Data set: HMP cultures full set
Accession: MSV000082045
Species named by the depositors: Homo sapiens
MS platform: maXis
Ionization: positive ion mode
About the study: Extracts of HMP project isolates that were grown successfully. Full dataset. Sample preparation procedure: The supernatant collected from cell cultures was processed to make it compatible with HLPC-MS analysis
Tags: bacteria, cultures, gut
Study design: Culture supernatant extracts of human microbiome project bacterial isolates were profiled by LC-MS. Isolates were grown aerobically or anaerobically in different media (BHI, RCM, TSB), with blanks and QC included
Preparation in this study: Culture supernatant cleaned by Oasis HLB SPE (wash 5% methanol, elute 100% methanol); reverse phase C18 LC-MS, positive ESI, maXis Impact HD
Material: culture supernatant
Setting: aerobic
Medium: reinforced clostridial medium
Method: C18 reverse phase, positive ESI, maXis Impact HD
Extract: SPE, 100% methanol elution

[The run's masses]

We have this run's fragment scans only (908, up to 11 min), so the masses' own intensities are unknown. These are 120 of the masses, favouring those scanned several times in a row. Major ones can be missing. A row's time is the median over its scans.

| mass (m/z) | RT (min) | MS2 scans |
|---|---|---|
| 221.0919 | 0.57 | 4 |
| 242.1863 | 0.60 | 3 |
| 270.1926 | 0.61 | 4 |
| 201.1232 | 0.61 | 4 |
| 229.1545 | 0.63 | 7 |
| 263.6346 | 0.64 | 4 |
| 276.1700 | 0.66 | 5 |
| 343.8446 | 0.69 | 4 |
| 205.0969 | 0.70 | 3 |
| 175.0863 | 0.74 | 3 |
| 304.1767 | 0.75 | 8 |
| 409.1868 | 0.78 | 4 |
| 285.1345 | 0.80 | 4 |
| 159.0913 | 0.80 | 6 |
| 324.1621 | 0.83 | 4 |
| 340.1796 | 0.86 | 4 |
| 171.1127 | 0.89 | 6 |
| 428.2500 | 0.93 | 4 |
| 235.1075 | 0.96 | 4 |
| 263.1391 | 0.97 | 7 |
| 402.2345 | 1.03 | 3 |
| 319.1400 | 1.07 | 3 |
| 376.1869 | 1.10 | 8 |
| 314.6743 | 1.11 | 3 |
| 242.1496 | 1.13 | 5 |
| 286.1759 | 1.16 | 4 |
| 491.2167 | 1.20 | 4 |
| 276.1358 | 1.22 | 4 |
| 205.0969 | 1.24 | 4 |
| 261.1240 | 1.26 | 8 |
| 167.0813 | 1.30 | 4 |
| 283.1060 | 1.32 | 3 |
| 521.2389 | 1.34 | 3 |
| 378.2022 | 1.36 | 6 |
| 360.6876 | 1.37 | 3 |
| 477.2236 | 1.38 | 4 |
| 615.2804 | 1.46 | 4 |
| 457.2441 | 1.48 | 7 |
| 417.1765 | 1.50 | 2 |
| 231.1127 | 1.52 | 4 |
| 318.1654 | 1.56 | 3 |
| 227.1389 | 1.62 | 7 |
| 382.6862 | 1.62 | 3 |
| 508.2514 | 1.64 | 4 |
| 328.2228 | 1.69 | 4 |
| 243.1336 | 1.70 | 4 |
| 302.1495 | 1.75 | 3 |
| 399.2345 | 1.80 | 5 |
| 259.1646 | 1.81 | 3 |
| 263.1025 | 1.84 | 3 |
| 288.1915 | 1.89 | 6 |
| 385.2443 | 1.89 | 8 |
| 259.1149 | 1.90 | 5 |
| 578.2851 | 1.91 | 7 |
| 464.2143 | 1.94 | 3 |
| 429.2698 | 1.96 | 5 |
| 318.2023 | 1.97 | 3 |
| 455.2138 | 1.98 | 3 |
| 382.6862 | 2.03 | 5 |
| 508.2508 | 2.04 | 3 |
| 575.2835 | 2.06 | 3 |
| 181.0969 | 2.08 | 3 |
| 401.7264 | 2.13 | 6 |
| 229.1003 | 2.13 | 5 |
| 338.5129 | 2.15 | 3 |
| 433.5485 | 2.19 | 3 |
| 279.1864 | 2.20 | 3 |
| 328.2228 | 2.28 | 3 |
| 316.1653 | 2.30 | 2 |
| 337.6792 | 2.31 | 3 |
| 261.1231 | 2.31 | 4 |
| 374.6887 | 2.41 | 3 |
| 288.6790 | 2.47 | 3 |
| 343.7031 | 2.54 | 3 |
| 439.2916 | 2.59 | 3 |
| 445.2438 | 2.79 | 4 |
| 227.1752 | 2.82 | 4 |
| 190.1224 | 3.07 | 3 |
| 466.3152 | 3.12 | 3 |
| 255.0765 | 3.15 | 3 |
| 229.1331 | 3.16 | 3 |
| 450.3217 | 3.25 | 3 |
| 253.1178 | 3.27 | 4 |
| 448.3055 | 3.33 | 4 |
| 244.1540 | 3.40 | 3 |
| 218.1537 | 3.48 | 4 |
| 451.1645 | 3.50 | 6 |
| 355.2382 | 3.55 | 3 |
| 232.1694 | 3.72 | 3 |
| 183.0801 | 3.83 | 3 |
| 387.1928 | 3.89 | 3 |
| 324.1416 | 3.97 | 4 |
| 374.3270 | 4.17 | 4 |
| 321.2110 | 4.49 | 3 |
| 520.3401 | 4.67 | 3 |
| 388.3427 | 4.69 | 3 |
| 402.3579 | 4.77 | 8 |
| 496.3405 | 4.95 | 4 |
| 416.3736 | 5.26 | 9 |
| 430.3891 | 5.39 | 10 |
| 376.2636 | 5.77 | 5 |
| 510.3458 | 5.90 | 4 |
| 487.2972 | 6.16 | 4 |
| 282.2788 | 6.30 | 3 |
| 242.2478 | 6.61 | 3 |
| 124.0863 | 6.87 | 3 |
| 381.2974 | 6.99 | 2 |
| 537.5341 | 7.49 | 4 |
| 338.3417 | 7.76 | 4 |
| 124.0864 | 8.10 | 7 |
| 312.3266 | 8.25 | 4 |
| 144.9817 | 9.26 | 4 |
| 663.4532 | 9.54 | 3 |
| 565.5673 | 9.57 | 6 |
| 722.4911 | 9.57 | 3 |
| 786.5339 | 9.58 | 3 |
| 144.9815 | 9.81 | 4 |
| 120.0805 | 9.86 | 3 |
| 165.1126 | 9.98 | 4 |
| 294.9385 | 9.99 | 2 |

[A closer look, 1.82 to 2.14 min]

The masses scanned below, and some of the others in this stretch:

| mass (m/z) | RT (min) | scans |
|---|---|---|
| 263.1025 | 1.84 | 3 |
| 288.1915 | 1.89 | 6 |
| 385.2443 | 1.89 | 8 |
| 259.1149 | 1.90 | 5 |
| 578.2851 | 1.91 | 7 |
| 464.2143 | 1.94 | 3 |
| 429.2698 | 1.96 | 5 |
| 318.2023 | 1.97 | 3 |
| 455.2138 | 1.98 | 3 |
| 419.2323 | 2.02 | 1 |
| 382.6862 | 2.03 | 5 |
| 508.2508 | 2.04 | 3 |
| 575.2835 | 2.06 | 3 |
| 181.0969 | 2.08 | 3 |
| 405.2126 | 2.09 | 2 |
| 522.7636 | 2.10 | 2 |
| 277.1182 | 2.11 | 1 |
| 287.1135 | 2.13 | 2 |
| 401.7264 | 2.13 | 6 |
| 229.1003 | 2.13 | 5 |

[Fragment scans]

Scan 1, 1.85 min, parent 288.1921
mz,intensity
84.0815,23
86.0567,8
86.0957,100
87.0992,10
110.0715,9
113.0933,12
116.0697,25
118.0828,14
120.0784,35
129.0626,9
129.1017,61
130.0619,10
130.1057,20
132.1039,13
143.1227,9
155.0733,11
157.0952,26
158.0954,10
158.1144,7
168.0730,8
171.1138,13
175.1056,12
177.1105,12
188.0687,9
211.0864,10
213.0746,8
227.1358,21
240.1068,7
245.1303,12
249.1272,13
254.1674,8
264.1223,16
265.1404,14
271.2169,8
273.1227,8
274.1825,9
Likely formula C13H25N3O4 ([M+H]+, ion C13H26N3O4+). A better scan would help confirm this. Estimated probability 0.76.
Possible structures for C13H25N3O4 [M+H]+ (probability): Leu-Gly-Val, CC(C)CC(N)C(=O)NCC(=O)NC(C(=O)O)C(C)C, p=0.25; Gly-Leu-Val, CC(C)CC(NC(=O)CN)C(=O)NC(C(=O)O)C(C)C, p=0.09; Gly-Ile-Val, CCC(C)C(NC(=O)CN)C(=O)NC(C(=O)O)C(C)C, p=0.08; Ile-Gly-Val, CCC(C)C(N)C(=O)NCC(=O)NC(C(=O)O)C(C)C, p=0.06; not listed, p=0.52
Annotated peaks: m/z 84.0815 C5H10N+; m/z 86.0957 C5H12N+; m/z 110.0715 C5H8N3+; m/z 116.0697 C5H10NO2+; m/z 129.1017 C6H13N2O+; m/z 155.0733 C11H9N+•; m/z 158.0954 C11H12N+

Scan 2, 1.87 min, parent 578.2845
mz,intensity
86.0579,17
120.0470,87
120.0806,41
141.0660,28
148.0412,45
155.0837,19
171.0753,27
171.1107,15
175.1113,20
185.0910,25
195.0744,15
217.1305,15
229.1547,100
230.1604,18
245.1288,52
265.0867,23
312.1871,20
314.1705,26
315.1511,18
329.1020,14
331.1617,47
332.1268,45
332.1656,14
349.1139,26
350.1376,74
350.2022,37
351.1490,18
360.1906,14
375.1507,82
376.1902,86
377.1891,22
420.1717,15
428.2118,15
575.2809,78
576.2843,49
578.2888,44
Likely formula C24H43N5O9S ([M+H]+, ion C24H44N5O9S+). A better scan would help confirm this. Estimated probability 0.81.
Annotated peaks: m/z 120.0470 C4H10NOS+; m/z 120.0806 C8H10N+; m/z 141.0660 C6H9N2O2+; m/z 171.0753 C7H11N2O3+; m/z 175.1113 C12H15O+; m/z 185.0910 C8H13N2O3+; m/z 229.1547 C11H21N2O3+; m/z 245.1288 C14H17N2O2+; m/z 312.1871 C10H26N5O6+; m/z 314.1705 C14H24N3O5+; m/z 332.1268 C13H22N3O5S+; m/z 350.1376 C13H24N3O6S+; m/z 360.1906 C11H30N5O6S+; m/z 377.1891 C16H29N2O8+

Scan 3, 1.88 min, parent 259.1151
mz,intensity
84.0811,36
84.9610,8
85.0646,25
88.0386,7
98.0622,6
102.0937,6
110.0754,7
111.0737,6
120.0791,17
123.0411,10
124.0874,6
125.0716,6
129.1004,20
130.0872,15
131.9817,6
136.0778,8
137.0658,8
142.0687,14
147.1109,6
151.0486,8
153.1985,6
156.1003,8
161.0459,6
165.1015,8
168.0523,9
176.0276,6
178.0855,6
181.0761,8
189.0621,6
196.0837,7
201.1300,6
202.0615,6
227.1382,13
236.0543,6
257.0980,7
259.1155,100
Mass differences fit C3H9NO2 to 168.0523. Small ions: 88.0386 C3H6NO2+, 84.0811 C5H10N+. Commonly read as 84.0811 (lysine or pipecolate immonium), though other structures fit. No confident formula. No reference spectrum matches.

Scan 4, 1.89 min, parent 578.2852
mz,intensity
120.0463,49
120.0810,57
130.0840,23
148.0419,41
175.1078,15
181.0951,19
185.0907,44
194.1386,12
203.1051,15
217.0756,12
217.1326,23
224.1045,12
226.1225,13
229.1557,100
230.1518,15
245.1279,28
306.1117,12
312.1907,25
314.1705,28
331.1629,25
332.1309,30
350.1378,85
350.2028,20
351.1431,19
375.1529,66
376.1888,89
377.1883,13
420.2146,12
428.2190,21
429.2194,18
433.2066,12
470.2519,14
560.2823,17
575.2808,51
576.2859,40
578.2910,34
Likely formula C24H43N5O9S ([M+H]+, ion C24H44N5O9S+). Estimated probability 0.83.
Annotated peaks: m/z 120.0810 C8H10N+; m/z 148.0419 C5H10NO2S+; m/z 175.1078 C7H15N2O3+; m/z 185.0907 C8H13N2O3+; m/z 203.1051 C13H15O2+; m/z 217.1326 C13H17N2O+; m/z 224.1045 C7H18N3O3S+; m/z 229.1557 C11H21N2O3+; m/z 245.1279 C14H17N2O2+; m/z 312.1907 C15H26N3O4+; m/z 314.1705 C14H24N3O5+; m/z 350.1378 C13H24N3O6S+; m/z 350.2028 C13H28N5O6+; m/z 376.1888 C16H30N3O5S+; m/z 377.1883 C16H29N2O8+; m/z 429.2194 C20H33N2O8+; m/z 433.2066 C21H29N4O6+

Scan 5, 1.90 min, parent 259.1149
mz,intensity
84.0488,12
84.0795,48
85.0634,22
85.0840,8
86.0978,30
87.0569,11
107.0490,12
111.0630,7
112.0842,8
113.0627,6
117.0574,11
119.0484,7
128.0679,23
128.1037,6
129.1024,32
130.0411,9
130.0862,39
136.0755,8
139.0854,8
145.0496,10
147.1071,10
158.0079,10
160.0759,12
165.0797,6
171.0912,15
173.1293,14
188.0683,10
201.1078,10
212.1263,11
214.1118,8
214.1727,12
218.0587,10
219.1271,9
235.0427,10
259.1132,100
Small ions: 129.1024 C6H13N2O+, 84.0795 C5H10N+. Commonly read as 84.0795 (lysine or pipecolate immonium), though other structures fit. No confident formula. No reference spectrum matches.

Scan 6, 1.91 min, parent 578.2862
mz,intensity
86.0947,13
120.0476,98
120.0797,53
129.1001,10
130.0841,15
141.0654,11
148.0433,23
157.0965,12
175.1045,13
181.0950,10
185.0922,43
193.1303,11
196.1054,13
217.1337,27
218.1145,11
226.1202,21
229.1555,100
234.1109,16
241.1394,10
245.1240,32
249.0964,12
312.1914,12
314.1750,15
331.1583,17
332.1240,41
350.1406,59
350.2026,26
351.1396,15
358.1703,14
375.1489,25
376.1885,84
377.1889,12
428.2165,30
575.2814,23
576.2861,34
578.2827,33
Likely formula C24H43N5O9S ([M+H]+, ion C24H44N5O9S+). Estimated probability 0.76.
Possible structures for C24H43N5O9S [M+H]+ (probability): CC(C)CC(NC(=O)C1CCCN1C(=O)C(CCS(C)=O)NC(=O)C(NC(=O)C(N)C(C)O)C(C)O)C(=O)O (in silico), p=0.07; CCC(C)C(NC(=O)C1CCCN1C(=O)C(CCS(C)=O)NC(=O)C(NC(=O)C(N)C(C)O)C(C)O)C(=O)O (in silico), p=0.03; not listed, p=0.90
Annotated peaks: m/z 120.0476 C4H10NOS+; m/z 120.0797 C8H10N+; m/z 141.0654 C6H9N2O2+; m/z 148.0433 C5H10NO2S+; m/z 157.0965 C7H13N2O2+; m/z 185.0922 C8H13N2O3+; m/z 217.1337 C13H17N2O+; m/z 226.1202 C7H20N3O3S+; m/z 229.1555 C11H21N2O3+; m/z 234.1109 C13H16NO3+; m/z 241.1394 C8H21N2O6+; m/z 245.1240 C9H17N4O4+; m/z 312.1914 C15H26N3O4+; m/z 351.1396 C13H23N2O9+; m/z 358.1703 C14H24N5O6+; m/z 376.1885 C16H30N3O5S+; m/z 578.2827 C24H44N5O9S+ precursor

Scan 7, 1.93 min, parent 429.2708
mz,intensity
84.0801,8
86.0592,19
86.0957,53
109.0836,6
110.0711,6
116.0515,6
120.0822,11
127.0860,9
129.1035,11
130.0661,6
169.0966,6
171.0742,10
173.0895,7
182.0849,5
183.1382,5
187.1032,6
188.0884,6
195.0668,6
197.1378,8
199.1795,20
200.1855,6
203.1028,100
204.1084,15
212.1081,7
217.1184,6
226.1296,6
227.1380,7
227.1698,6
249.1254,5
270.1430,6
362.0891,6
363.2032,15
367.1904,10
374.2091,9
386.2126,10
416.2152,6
Tentative composition C20H37N4O6+. A better scan would help confirm this. Estimated probability 0.83.
Annotated peaks: m/z 84.0801 C5H10N+; m/z 86.0592 C4H8NO+; m/z 86.0957 C5H12N+; m/z 110.0711 C5H8N3+; m/z 127.0860 C6H11N2O+; m/z 169.0966 C8H13N2O2+; m/z 183.1382 C11H19O2+; m/z 195.0668 C11H7N4+; m/z 197.1378 C9H17N4O+; m/z 199.1795 C11H23N2O+; m/z 203.1028 C8H15N2O4+; m/z 217.1184 C9H17N2O4+; m/z 226.1296 C8H20NO6+; m/z 227.1380 C11H19N2O3+; m/z 270.1430 C12H20N3O4+; m/z 363.2032 C18H27N4O4+; m/z 386.2126 C17H30N4O6+•

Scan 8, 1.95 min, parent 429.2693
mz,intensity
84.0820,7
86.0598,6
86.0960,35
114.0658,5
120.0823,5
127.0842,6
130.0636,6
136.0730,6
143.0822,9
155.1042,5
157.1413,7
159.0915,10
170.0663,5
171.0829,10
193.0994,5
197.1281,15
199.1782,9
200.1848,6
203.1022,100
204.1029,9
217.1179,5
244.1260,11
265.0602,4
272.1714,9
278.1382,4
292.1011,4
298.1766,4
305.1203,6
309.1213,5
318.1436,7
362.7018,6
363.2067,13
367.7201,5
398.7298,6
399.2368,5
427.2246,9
Likely formula C20H36N4O6 ([M+H]+, ion C20H37N4O6+). A better scan would help confirm this. Estimated probability 0.90.
Annotated peaks: m/z 86.0598 C4H8NO+; m/z 86.0960 C5H12N+; m/z 114.0658 C4H8N3O+; m/z 130.0636 C9H8N+; m/z 143.0822 C6H11N2O2+; m/z 159.0915 C10H11N2+; m/z 170.0663 C4H12NO6+; m/z 193.0994 C15H13+; m/z 197.1281 C10H17N2O2+; m/z 203.1022 C8H15N2O4+; m/z 217.1179 C9H17N2O4+

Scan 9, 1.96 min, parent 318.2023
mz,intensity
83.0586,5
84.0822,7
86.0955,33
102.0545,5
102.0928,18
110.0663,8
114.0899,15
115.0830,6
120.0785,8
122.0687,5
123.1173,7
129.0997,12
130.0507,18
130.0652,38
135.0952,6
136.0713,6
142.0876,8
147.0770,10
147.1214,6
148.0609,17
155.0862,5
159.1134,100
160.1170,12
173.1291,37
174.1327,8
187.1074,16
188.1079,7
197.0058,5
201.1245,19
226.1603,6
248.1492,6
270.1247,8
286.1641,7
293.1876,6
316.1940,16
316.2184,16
Likely formula C14H27N3O5 ([M+H]+, ion C14H28N3O5+). Estimated probability 0.76. Likely class: Carboxylic acids and derivatives.
Possible structures for C14H27N3O5 [M+H]+ (probability): Ser-Ile-Val, CCC(C)C(NC(=O)C(N)CO)C(=O)NC(C(=O)O)C(C)C, p=0.05; Ser-Val-Ile, CCC(C)C(NC(=O)C(NC(=O)C(N)CO)C(C)C)C(=O)O, p=0.04; Leu-Ser-Val, CC(C)CC(N)C(=O)NC(CO)C(=O)NC(C(=O)O)C(C)C, p=0.04; Ile-Ser-Val, CCC(C)C(N)C(=O)NC(CO)C(=O)NC(C(=O)O)C(C)C, p=0.03; Ser-Val-Leu, CC(C)CC(NC(=O)C(NC(=O)C(N)CO)C(C)C)C(=O)O, p=0.03; not listed, p=0.81
Annotated peaks: m/z 86.0955 C5H12N+; m/z 102.0545 C4H8NO2+; m/z 114.0899 C6H12NO+; m/z 123.1173 C9H15+; m/z 130.0507 C5H8NO3+; m/z 130.0652 C9H8N+; m/z 136.0713 C3H10N3O3+; m/z 147.0770 C5H11N2O3+; m/z 148.0609 C5H10NO4+; m/z 155.0862 C12H11+; m/z 159.1134 C7H15N2O2+; m/z 173.1291 C8H17N2O2+; m/z 187.1074 C8H15N2O3+; m/z 201.1245 C12H15N3+•; m/z 248.1492 C11H22NO5+ (C3H6N2 lost)

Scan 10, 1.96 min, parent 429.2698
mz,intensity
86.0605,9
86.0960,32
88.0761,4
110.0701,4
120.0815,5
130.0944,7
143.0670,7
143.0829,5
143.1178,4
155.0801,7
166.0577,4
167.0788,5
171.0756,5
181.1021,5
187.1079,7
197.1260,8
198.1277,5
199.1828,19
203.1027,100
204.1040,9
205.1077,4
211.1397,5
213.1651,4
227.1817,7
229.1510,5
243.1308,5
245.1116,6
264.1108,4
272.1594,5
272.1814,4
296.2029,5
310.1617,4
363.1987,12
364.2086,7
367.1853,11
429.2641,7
Likely formula C20H36N4O6 ([M+H]+, ion C20H37N4O6+). A better scan would help confirm this. Estimated probability 0.92.
Annotated peaks: m/z 86.0605 C4H8NO+; m/z 86.0960 C5H12N+; m/z 88.0761 C4H10NO+; m/z 110.0701 C5H8N3+; m/z 120.0815 C8H10N+; m/z 143.1178 C7H15N2O+; m/z 155.0801 C7H11N2O2+; m/z 171.0756 C7H11N2O3+; m/z 181.1021 C14H13+; m/z 187.1079 C8H15N2O3+; m/z 198.1277 C14H16N+; m/z 203.1027 C8H15N2O4+; m/z 211.1397 C6H19N4O4+; m/z 243.1308 C6H19N4O6+; m/z 245.1116 C10H17N2O5+; m/z 272.1594 C12H22N3O4+

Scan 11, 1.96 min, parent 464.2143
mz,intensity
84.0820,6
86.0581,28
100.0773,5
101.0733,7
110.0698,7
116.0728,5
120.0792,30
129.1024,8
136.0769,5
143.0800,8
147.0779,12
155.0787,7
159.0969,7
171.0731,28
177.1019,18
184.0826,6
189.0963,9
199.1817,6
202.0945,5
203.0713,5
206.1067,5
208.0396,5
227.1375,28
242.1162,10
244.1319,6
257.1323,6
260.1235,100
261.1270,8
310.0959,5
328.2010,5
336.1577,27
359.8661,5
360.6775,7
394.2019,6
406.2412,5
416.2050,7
Tentative composition C21H30N5O7+. Estimated probability 0.59.
Annotated peaks: m/z 110.0698 C5H8N3+; m/z 120.0792 C8H10N+; m/z 129.1024 C6H13N2O+; m/z 147.0779 C8H9N3+•; m/z 177.1019 C10H13N2O+; m/z 184.0826 C6H10N5O2+; m/z 189.0963 C6H13N4O3+; m/z 203.0713 C12H11O3+; m/z 227.1375 C11H19N2O3+; m/z 242.1162 C15H16NO2+; m/z 244.1319 C15H18NO2+; m/z 260.1235 C10H18N3O5+; m/z 328.2010 C19H26N3O2+

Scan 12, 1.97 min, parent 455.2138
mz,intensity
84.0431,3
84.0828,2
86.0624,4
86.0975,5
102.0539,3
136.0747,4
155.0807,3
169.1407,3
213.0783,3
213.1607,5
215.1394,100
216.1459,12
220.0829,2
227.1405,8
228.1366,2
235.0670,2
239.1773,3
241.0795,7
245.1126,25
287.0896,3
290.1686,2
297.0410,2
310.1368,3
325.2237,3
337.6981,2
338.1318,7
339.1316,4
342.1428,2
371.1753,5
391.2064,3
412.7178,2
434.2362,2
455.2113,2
Likely formula C20H30N4O8 ([M+H]+, ion C20H31N4O8+). A better scan would help confirm this. Estimated probability 0.78.
Possible structures for C20H30N4O8 [M+H]+ (probability): CC(C)C(NC(=O)C1CCCN1C(=O)C(CCC(=O)O)NC(=O)C1CCC(=O)N1)C(=O)O (in silico), p=0.13; not listed, p=0.87
Annotated peaks: m/z 136.0747 C8H10NO+; m/z 213.1607 C11H21N2O2+; m/z 215.1394 C10H19N2O3+; m/z 241.0795 C10H13N2O5+; m/z 245.1126 C10H17N2O5+; m/z 338.1318 C15H20N3O6+; m/z 455.2113 C20H31N4O8+ precursor

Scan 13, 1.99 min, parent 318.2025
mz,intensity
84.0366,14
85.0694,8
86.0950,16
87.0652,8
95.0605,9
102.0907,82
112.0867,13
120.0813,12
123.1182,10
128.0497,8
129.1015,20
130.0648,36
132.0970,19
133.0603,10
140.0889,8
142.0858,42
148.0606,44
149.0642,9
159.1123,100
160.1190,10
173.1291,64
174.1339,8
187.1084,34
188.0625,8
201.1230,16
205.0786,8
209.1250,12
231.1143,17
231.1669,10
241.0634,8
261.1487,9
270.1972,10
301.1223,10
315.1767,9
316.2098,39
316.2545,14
Likely formula C14H27N3O5 ([M+H]+, ion C14H28N3O5+). A better scan would help confirm this. Estimated probability 0.91.
Possible structures for C14H27N3O5 [M+H]+ (probability): Ser-Ile-Val, CCC(C)C(NC(=O)C(N)CO)C(=O)NC(C(=O)O)C(C)C, p=0.14; Ser-Leu-Val, CC(C)CC(NC(=O)C(N)CO)C(=O)NC(C(=O)O)C(C)C, p=0.08; not listed, p=0.78
Annotated peaks: m/z 86.0950 C5H12N+; m/z 95.0605 C5H7N2+; m/z 102.0907 C5H12NO+; m/z 112.0867 C5H10N3+; m/z 120.0813 C8H10N+; m/z 128.0497 C9H6N+; m/z 129.1015 C6H13N2O+; m/z 130.0648 C9H8N+; m/z 133.0603 C4H9N2O3+; m/z 142.0858 C7H12NO2+; m/z 148.0606 C5H10NO4+; m/z 159.1123 C7H15N2O2+; m/z 173.1291 C8H17N2O2+; m/z 187.1084 C8H15N2O3+; m/z 201.1230 C9H17N2O3+

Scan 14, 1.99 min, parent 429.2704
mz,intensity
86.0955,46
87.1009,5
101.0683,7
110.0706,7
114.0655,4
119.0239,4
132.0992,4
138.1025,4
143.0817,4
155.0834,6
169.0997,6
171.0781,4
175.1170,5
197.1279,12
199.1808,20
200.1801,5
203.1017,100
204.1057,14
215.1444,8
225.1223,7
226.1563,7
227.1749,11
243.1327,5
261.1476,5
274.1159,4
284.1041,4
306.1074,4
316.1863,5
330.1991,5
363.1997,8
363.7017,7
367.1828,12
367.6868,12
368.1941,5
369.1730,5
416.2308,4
Likely formula C20H36N4O6 ([M+H]+, ion C20H37N4O6+). Estimated probability 0.90.
Annotated peaks: m/z 86.0955 C5H12N+; m/z 110.0706 C5H8N3+; m/z 114.0655 C4H8N3O+; m/z 143.0817 C6H11N2O2+; m/z 169.0997 C13H13+; m/z 197.1279 C10H17N2O2+; m/z 199.1808 C11H23N2O+; m/z 203.1017 C8H15N2O4+; m/z 225.1223 C11H17N2O3+; m/z 227.1749 C12H23N2O2+; m/z 243.1327 C11H19N2O4+; m/z 316.1863 C14H26N3O5+; m/z 330.1991 C15H28N3O5+ (C5H9NO lost); m/z 363.1997 C18H27N4O4+

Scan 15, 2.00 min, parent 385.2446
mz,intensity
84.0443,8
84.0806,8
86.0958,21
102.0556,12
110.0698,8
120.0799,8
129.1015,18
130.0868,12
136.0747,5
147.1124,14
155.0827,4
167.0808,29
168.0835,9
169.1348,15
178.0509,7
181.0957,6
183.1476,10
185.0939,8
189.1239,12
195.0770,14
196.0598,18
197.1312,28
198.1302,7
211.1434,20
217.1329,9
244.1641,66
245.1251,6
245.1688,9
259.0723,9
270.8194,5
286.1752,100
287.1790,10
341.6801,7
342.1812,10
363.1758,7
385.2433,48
Tentative composition C18H33N4O5+. A better scan would help confirm this. Estimated probability 0.81.
Annotated peaks: m/z 84.0443 C4H6NO+; m/z 84.0806 C5H10N+; m/z 86.0958 C5H12N+; m/z 102.0556 C4H8NO2+; m/z 110.0698 C5H8N3+; m/z 120.0799 C8H10N+; m/z 129.1015 C6H13N2O+; m/z 130.0868 C6H12NO2+; m/z 136.0747 C8H10NO+; m/z 147.1124 C6H15N2O2+; m/z 167.0808 C8H11N2O2+; m/z 181.0957 C9H13N2O2+; m/z 183.1476 C10H19N2O+; m/z 189.1239 C8H17N2O3+; m/z 195.0770 C9H11N2O3+; m/z 196.0598 C9H10NO4+; m/z 197.1312 C15H17+; m/z 211.1434 C11H19N2O2+; m/z 244.1641 C11H22N3O3+; m/z 286.1752 C13H24N3O4+ (C5H9NO lost); m/z 385.2433 C18H33N4O5+ precursor

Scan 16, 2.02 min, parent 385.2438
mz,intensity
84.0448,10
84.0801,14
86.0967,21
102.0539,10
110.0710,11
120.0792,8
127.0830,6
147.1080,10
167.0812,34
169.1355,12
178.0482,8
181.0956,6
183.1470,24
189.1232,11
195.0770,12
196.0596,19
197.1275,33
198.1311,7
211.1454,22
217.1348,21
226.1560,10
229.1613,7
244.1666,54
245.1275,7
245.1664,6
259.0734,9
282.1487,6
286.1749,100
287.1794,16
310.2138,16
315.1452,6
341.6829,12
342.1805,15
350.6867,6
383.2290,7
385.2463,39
Tentative composition C18H33N4O5+. Estimated probability 0.59.
Annotated peaks: m/z 84.0448 C4H6NO+; m/z 84.0801 C5H10N+; m/z 86.0967 C5H12N+; m/z 102.0539 C4H8NO2+; m/z 110.0710 C5H8N3+; m/z 120.0792 C8H10N+; m/z 167.0812 C8H11N2O2+; m/z 181.0956 C9H13N2O2+; m/z 189.1232 C8H17N2O3+; m/z 195.0770 C9H11N2O3+; m/z 196.0596 C9H10NO4+; m/z 197.1275 C10H17N2O2+; m/z 286.1749 C13H24N3O4+ (C5H9NO lost); m/z 385.2463 C18H33N4O5+ precursor

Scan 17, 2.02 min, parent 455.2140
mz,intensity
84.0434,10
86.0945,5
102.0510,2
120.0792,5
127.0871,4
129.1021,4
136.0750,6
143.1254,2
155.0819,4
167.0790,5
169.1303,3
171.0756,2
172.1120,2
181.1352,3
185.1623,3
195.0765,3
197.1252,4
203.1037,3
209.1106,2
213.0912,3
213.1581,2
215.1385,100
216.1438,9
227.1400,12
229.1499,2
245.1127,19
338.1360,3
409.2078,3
The ion is C20H31N4O8+. A better scan would help confirm this. Estimated probability 0.92.
Annotated peaks: m/z 84.0434 C4H6NO+; m/z 127.0871 C6H11N2O+; m/z 136.0750 C8H10NO+; m/z 155.0819 C7H11N2O2+; m/z 215.1385 C10H19N2O3+; m/z 227.1400 C11H19N2O3+; m/z 245.1127 C10H17N2O5+

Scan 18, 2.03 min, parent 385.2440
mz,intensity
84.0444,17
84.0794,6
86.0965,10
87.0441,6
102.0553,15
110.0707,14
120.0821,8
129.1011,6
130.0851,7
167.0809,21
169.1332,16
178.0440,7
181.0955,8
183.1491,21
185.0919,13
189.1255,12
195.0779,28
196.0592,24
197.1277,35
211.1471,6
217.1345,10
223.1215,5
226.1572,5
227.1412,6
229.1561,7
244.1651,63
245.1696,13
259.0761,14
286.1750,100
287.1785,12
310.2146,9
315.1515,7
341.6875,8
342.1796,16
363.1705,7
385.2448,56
Tentative composition C18H33N4O5+. Estimated probability 0.59.
Annotated peaks: m/z 84.0444 C4H6NO+; m/z 84.0794 C5H10N+; m/z 86.0965 C5H12N+; m/z 87.0441 C4H7O2+; m/z 102.0553 C4H8NO2+; m/z 110.0707 C5H8N3+; m/z 129.1011 C6H13N2O+; m/z 130.0851 C6H12NO2+; m/z 167.0809 C8H11N2O2+; m/z 169.1332 C9H17N2O+; m/z 178.0440 C4H8N3O5+; m/z 181.0955 C9H13N2O2+; m/z 183.1491 C10H19N2O+; m/z 185.0919 C8H13N2O3+; m/z 195.0779 C12H9N3+•; m/z 196.0592 C9H10NO4+; m/z 197.1277 C10H17N2O2+; m/z 211.1471 C16H19+; m/z 223.1215 C15H15N2+; m/z 226.1572 C16H20N+; m/z 227.1412 C16H19O+; m/z 244.1651 C11H22N3O3+; m/z 286.1750 C13H24N3O4+ (C5H9NO lost); m/z 385.2448 C18H33N4O5+ precursor

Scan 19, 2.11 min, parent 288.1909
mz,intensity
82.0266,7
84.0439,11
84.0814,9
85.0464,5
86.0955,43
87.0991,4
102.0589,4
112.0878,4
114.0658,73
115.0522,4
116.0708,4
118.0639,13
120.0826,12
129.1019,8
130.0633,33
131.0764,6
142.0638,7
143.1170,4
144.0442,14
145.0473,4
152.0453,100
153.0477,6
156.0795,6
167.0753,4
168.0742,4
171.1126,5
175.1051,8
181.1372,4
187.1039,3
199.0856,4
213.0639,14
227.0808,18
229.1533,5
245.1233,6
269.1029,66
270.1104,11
Likely formula C13H25N3O4 ([M+H]+, ion C13H26N3O4+). A better scan would help confirm this. Estimated probability 0.80.
Possible structures for C13H25N3O4 [M+H]+ (probability): Gly-Val-Ile, CCC(C)C(NC(=O)C(NC(=O)CN)C(C)C)C(=O)O, p=0.15; Gly-Val-Leu, CC(C)CC(NC(=O)C(NC(=O)CN)C(C)C)C(=O)O, p=0.06; Val-Gly-Ile, CCC(C)C(NC(=O)CNC(=O)C(N)C(C)C)C(=O)O, p=0.06; Gly-Ile-Val, CCC(C)C(NC(=O)CN)C(=O)NC(C(=O)O)C(C)C, p=0.05; not listed, p=0.68
Annotated peaks: m/z 84.0439 C4H6NO+; m/z 84.0814 C5H10N+; m/z 86.0955 C5H12N+; m/z 114.0658 C4H8N3O+; m/z 118.0639 C8H8N+; m/z 129.1019 C6H13N2O+; m/z 142.0638 C10H8N+; m/z 143.1170 C7H15N2O+; m/z 144.0442 C9H6NO+; m/z 152.0453 C6H6N3O2+; m/z 156.0795 C11H10N+; m/z 171.1126 C8H15N2O2+; m/z 229.1533 C11H21N2O3+ (C2H5NO lost)

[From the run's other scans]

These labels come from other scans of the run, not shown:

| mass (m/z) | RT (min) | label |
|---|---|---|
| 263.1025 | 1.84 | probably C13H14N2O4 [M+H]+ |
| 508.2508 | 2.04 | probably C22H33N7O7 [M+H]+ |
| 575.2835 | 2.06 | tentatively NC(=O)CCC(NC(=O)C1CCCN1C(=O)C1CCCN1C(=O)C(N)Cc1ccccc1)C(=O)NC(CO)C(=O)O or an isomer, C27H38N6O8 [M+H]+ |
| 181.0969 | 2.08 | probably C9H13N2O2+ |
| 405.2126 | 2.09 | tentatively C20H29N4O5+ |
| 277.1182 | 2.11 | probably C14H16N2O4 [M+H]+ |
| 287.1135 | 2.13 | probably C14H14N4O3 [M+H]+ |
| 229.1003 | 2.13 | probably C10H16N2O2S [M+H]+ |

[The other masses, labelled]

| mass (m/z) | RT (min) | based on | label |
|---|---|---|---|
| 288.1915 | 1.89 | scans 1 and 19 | probably C13H25N3O4 [M+H]+ |
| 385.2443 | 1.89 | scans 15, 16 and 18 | tentatively C18H33N4O5+ |
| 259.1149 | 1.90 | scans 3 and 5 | no label |
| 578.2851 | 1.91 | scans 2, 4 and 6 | probably C24H43N5O9S [M+H]+ |
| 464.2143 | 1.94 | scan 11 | tentatively C21H30N5O7+ |
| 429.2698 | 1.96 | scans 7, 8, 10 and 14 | probably C20H36N4O6 [M+H]+ |
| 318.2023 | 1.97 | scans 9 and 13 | probably C14H27N3O5 [M+H]+ |
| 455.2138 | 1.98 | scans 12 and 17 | probably C20H30N4O8 [M+H]+ |
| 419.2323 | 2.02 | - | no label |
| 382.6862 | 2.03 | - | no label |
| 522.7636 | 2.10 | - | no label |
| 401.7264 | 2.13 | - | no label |